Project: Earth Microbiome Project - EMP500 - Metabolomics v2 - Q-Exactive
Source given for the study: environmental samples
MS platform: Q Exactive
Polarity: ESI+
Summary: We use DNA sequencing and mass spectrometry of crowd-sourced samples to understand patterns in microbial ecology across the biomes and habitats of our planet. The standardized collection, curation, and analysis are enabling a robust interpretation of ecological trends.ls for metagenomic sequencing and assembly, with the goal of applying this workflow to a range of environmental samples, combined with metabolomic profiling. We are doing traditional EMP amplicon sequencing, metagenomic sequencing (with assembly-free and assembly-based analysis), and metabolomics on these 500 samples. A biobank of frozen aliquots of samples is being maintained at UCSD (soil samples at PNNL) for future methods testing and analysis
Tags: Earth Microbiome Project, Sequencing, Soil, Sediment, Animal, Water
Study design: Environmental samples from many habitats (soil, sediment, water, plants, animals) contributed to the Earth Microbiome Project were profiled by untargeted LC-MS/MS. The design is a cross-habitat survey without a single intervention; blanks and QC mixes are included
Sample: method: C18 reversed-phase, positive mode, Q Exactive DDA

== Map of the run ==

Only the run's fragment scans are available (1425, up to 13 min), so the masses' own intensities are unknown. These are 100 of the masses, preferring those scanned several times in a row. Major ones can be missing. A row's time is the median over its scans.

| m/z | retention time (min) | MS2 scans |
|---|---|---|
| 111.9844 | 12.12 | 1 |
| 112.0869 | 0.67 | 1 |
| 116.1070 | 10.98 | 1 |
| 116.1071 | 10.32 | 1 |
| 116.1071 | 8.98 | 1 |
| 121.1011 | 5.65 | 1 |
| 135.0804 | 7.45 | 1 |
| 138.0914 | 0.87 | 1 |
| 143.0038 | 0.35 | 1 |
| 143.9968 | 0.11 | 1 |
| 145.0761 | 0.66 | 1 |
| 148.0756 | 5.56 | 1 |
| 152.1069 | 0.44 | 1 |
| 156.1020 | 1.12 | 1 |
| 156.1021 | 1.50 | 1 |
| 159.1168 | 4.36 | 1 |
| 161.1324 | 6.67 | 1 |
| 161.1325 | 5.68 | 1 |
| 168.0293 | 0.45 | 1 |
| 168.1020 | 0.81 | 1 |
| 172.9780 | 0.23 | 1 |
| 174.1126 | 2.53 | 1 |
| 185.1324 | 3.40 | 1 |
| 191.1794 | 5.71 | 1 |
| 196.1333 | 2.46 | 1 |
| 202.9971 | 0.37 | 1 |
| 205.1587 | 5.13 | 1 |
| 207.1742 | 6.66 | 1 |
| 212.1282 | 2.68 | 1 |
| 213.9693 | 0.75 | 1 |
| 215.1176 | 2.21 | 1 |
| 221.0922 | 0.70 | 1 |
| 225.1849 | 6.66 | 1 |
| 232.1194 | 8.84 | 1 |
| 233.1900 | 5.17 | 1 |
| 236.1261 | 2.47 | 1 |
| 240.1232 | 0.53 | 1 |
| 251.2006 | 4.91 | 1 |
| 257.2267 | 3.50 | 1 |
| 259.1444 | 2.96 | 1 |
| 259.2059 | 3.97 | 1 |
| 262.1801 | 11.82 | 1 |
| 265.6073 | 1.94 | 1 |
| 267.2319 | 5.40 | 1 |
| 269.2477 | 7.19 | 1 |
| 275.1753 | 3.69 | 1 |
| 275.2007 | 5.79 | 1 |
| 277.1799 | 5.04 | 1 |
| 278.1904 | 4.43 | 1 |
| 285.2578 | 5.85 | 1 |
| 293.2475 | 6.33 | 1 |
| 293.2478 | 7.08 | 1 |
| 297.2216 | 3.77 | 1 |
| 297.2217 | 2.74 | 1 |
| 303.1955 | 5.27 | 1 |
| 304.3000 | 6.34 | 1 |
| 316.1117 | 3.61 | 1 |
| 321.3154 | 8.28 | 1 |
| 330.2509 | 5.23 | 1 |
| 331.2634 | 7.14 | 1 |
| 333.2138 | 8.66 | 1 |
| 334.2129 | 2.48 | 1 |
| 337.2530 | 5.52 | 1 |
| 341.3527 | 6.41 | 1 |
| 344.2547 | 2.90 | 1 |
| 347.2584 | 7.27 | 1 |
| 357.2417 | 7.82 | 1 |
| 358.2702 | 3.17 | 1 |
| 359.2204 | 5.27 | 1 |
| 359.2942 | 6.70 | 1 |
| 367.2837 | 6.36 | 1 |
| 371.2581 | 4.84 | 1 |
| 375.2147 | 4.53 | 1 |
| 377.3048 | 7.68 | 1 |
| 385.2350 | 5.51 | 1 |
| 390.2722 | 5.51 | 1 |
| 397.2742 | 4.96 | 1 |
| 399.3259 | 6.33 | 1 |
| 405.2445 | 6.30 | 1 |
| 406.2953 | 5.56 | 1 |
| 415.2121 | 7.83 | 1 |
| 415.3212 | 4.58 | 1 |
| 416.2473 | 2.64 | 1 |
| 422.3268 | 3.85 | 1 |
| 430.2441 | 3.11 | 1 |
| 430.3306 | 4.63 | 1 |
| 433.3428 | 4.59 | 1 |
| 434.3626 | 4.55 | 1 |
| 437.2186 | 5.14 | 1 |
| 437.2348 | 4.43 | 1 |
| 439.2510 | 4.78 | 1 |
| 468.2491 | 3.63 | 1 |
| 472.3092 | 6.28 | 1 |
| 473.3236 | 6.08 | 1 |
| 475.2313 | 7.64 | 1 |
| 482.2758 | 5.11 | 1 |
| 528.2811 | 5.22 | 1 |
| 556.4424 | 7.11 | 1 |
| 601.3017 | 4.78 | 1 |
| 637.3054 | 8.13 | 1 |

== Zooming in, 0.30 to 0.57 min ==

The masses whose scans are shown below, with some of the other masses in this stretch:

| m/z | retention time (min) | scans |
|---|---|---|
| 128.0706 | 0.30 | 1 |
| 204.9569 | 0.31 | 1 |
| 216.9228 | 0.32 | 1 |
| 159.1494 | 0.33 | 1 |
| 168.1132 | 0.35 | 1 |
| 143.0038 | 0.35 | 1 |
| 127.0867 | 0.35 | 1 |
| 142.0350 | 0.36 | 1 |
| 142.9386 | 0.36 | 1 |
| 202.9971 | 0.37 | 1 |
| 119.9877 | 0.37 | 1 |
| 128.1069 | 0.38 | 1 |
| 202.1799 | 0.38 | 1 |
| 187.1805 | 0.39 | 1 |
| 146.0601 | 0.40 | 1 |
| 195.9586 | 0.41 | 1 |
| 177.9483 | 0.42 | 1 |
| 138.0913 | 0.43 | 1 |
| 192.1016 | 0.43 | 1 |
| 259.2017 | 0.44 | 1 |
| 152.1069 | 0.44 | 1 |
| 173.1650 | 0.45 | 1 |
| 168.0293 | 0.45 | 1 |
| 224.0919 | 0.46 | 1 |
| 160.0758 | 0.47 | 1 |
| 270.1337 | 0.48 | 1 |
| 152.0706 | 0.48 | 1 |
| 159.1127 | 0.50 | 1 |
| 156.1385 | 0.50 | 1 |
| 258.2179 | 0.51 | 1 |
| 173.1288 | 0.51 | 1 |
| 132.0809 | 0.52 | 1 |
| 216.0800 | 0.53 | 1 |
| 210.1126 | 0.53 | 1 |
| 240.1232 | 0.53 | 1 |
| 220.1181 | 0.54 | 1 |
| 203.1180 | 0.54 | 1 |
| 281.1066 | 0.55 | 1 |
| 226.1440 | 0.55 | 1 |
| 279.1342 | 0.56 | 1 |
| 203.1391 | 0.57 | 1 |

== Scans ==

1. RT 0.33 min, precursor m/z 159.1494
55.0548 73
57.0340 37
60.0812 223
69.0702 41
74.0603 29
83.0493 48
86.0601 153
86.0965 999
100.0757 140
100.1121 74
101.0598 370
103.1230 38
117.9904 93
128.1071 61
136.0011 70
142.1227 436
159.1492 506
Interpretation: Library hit: C3:0 Cadaverine; C8H18N2O; [M+H]+; CCC(=O)NCCCCCN. A positional isomer or stereoisomer could give the same spectrum.

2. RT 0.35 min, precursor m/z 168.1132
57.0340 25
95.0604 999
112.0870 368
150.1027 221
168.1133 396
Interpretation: [M+H]+ of C8H13N3O; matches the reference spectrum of CCC(=O)NCCc1c[nH]cn1.

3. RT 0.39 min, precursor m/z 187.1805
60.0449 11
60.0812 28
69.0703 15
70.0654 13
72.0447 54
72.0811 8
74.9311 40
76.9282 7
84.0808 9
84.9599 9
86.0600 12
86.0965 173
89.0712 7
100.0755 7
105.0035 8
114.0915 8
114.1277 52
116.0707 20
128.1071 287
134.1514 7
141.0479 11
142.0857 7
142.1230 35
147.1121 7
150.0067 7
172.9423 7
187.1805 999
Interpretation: Ion formula C10H23N2O+; adduct and structure open.
Ranked candidates for C10H23N2O [M]+: 5-acetamidopentyl(trimethyl)azanium, CC(=O)NCCCCC[N+](C)(C)C 0.45 | not listed 0.55

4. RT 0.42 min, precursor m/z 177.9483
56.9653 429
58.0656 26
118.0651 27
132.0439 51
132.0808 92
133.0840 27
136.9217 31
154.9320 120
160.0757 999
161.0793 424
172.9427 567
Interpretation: Reads as inorganic or metal-containing ion. This scan alone may not settle the call.

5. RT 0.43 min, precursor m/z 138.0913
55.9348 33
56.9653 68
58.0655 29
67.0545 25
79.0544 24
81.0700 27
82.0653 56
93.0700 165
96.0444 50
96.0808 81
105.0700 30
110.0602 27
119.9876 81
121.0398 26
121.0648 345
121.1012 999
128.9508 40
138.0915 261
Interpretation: Neutral losses: NH3 to 121.0648, CH3NO to 93.0700. Assigned ions: 121.0648 C8H9O+, 96.0808 C6H10N+, 93.0700 C7H9+. Ion formula C8H12NO+; adduct and structure open.

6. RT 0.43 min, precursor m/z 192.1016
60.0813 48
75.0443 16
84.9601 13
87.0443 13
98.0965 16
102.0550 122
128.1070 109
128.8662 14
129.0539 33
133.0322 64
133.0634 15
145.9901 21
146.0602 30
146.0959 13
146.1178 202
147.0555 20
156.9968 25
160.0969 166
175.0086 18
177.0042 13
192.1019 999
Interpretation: Neutral losses: C2H6O to 146.0602. Tentative composition C11H14NO2+. This scan alone may not settle the call.

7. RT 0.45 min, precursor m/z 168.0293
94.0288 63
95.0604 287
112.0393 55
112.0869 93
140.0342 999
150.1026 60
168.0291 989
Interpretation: Neutral losses: CO to 140.0342. Tentatively 2,6-Pyridinedicarboxylic acid, O=C(O)c1cccc(C(=O)O)n1 (C7H5NO4, [M+H]+). Likely class: Pyridines and derivatives.
Ranked candidates for C7H5NO4 [M+H]+: 2,6-Pyridinedicarboxylic acid, O=C(O)c1cccc(C(=O)O)n1 0.50 | 6-formyl-5-hydroxypyridine-2-carboxylic acid, O=Cc1nc(C(=O)O)ccc1O 0.05 | 6-formyl-4-oxo-1H-pyridine-2-carboxylic acid, O=Cc1cc(=O)cc(C(=O)O)[nH]1 0.03 | not listed 0.42

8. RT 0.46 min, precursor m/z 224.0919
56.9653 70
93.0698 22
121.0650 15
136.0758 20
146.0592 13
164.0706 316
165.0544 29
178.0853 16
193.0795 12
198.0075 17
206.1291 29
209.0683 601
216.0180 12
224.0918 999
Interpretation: Ion C11H14NO4+, likely [M+H]+ of C11H13NO4; structure open.
Ranked candidates: Eugenin, COc1cc(O)c2c(=O)cc(C)oc2c1 as [M+NH4]+ 0.14 | COC1=Cc2c1n(CC(O)O)cc(C)c2=O as [M+H]+ 0.13 | not listed 0.73

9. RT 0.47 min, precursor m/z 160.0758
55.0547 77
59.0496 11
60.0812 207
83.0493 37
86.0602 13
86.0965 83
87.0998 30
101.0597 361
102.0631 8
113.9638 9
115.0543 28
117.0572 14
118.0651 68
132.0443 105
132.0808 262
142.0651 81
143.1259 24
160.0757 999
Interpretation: Neutral losses: H2O to 142.0651, CO to 132.0808, C2H4 to 132.0443, C2H2O to 118.0651. Ion C10H10NO+, likely [M+H]+ of C10H9NO; structure open.

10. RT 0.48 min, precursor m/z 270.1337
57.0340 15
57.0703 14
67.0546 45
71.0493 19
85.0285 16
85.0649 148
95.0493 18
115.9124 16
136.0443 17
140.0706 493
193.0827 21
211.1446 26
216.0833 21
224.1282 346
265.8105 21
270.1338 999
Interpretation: Peaks explained: 224.1282 C12H18NO3+, 140.0706 C7H10NO2+, 85.0649 C5H9O+, 67.0546 C5H7+. Ion C13H20NO5+, likely [M+H]+ of C13H19NO5; structure open.

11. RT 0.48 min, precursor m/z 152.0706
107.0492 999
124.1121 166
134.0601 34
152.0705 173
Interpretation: Ion formula C8H10NO2+; adduct and structure open.

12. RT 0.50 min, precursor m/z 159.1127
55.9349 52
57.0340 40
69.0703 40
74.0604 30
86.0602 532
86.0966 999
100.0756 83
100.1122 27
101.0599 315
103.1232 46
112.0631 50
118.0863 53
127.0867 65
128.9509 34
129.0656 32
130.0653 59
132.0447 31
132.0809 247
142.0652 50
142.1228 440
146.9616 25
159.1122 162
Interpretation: Fragments: 86.0966 C5H12N+, 86.0602 C4H8NO+. Ion C7H15N2O2+, likely [M+H]+ of C7H14N2O2; structure open.

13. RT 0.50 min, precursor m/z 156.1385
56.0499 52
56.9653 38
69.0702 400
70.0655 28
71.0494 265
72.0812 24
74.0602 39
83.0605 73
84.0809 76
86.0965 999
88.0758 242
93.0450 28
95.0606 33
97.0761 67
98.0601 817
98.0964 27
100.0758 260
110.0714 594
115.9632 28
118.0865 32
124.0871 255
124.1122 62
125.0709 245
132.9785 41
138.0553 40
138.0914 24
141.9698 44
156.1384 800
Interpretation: Fragment formulas: 98.0601 C5H8NO+, 86.0965 C5H12N+. Ion formula C9H18NO+; adduct and structure open.
Ranked candidates: N-pent-4-enylbutanamide, C=CCCCNC(=O)CCC as [M+H]+ 0.31 | N-(4-hydroxypentyl)butanamide, CCCC(=O)NCCCC(C)O as [M+H-H2O]+ 0.08 | not listed 0.61

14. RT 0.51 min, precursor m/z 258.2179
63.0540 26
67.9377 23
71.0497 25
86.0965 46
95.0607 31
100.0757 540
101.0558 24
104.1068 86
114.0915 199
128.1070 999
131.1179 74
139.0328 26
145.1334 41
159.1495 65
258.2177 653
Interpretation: Assigned product ions: 128.1070 C7H14NO+, 114.0915 C6H12NO+, 104.1068 C5H14NO+, 100.0757 C5H10NO+. Ion C13H28N3O2+, likely [M+H]+ of C13H27N3O2; structure open.
Ranked candidates for C13H27N3O2 [M+H]+: CCCC(=O)NCCCCNCCCNC(C)=O (in silico) 0.12 | CCCC(=O)NCCCNCCCCNC(C)=O (in silico) 0.07 | not listed 0.81

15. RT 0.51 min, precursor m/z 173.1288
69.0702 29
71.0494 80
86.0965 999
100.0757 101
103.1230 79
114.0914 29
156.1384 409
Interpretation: Ion C8H17N2O2+, likely [M+H]+ of C8H16N2O2; structure open. Likely class: Carboxylic acids and derivatives.
Ranked candidates for C8H16N2O2 [M+H]+: N-(4-acetamidobutyl)acetamide, CC(=O)NCCCCNC(C)=O 0.16 | not listed 0.84

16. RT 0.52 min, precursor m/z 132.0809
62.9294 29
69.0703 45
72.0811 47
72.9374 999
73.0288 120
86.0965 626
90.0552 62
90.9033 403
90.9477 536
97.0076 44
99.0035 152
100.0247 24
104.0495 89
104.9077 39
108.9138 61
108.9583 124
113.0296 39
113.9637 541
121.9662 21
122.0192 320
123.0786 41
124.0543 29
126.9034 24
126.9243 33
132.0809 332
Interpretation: Tentative composition C9H10N+. Some main peaks are unassigned, so the spectrum may be mixed.

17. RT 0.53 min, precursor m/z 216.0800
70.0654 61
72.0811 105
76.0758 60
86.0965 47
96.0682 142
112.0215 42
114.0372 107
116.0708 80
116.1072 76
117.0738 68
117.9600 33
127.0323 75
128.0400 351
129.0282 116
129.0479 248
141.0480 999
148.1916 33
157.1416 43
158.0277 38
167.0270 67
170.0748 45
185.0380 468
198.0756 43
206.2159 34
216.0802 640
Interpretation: Neutral losses: CH5N to 185.0380, C2H5NO2 to 141.0480. Fragments: 185.0380 C7H9N2O2S+, 141.0480 C6H9N2S+, 129.0479 C5H9N2S+, 116.0708 C5H10NO2+, 114.0372 C5H8NS+, 72.0811 C4H10N+. [M+H]+ of C8H13N3O2S; a weak lead is Ovothiol B, CNC(Cc1c(S)ncn1C)C(=O)O or something close to it. Likely class: Carboxylic acids and derivatives.
Ranked candidates for C8H13N3O2S [M+H]+: Ovothiol B, CNC(Cc1c(S)ncn1C)C(=O)O 0.38 | not listed 0.62

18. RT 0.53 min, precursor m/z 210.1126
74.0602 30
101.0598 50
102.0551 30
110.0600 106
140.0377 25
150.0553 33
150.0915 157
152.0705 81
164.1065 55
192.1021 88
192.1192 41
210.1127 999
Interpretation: Fragments: 192.1021 C11H14NO2+, 152.0705 C8H10NO2+, 150.0915 C9H12NO+, 110.0600 C6H8NO+. Ion formula C11H16NO3+; adduct and structure open.

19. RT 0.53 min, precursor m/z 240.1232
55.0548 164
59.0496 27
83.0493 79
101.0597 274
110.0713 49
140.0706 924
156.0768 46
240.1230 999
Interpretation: Ion formula C12H18NO4+; adduct and structure open.
Ranked candidates for C12H17NO4 [M+H]+: CCc1c(O)c(=O)ccn1CCCCC(=O)O (in silico) 0.17 | not listed 0.83

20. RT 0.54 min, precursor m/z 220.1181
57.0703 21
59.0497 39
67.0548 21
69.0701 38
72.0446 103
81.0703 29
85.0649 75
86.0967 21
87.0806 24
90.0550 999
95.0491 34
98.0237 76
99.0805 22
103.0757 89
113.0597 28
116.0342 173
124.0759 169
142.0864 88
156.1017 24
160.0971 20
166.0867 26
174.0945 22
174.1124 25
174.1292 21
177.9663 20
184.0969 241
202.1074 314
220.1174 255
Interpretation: [M+H]+, C9H17NO5, CC(C)(CO)C(O)C(=O)NCCC(=O)O, pantothenic acid [level 2]. Compound class: Organic oxygen compounds > Organooxygen compounds.

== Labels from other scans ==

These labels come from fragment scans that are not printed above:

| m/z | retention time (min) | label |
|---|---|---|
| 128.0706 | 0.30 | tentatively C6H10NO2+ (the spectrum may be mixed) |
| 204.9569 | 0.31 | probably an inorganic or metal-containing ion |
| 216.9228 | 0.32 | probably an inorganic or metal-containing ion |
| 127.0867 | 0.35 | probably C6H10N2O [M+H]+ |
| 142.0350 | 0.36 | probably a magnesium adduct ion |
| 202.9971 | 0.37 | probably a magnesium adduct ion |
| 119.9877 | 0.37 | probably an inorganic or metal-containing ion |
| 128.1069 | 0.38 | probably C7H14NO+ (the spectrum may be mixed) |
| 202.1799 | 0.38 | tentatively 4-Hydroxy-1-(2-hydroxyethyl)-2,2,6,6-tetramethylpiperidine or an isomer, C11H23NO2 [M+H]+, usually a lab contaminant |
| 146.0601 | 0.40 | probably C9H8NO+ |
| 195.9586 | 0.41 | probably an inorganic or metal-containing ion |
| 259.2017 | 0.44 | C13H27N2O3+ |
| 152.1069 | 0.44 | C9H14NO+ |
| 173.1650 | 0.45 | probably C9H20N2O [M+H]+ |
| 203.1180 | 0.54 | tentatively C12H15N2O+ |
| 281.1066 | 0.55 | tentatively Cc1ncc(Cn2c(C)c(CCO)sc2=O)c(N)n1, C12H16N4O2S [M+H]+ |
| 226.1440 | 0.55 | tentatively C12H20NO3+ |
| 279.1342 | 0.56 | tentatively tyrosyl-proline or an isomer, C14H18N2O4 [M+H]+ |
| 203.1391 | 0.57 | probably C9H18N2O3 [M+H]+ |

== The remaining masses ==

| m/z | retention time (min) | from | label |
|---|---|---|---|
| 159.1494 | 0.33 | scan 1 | putatively C3:0 Cadaverine, C8H18N2O [M+H]+ |
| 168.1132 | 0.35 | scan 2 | putatively CCC(=O)NCCc1c[nH]cn1, C8H13N3O [M+H]+ |
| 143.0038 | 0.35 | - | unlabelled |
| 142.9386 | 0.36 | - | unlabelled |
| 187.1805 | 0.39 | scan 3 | C10H23N2O+ |
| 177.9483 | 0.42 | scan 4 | probably an inorganic or metal-containing ion |
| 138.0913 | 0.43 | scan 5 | probably C8H12NO+ |
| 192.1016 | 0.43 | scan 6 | tentatively C11H14NO2+ |
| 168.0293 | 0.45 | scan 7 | tentatively 2,6-Pyridinedicarboxylic acid, C7H5NO4 [M+H]+ |
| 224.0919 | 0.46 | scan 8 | probably C11H13NO4 [M+H]+ |
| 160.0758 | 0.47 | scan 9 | probably C10H9NO [M+H]+ |
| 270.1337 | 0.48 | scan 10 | probably C13H19NO5 [M+H]+ |
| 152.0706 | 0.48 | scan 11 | C8H10NO2+ |
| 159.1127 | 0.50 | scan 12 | probably C7H14N2O2 [M+H]+ |
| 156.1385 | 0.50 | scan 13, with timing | probably [M+H-NH3]+ of the molecule that gives 173.1650 (C9H20N2O) |
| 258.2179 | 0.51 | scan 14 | probably C13H27N3O2 [M+H]+ |
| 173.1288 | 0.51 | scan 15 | probably C8H16N2O2 [M+H]+ |
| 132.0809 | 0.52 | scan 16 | tentatively C9H10N+ (the spectrum may be mixed) |
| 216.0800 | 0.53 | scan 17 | tentatively Ovothiol B or an isomer, C8H13N3O2S [M+H]+ |
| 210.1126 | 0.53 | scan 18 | C11H16NO3+ |
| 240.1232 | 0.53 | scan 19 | C12H18NO4+ |
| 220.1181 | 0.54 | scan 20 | putatively pantothenic acid, C9H17NO5 [M+H]+ |

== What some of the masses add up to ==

- At 0.45 min, 2 masses probably come from one molecule, C9H20N2O: 173.1650 [M+H]+ and 156.1385 [M+H-NH3]+.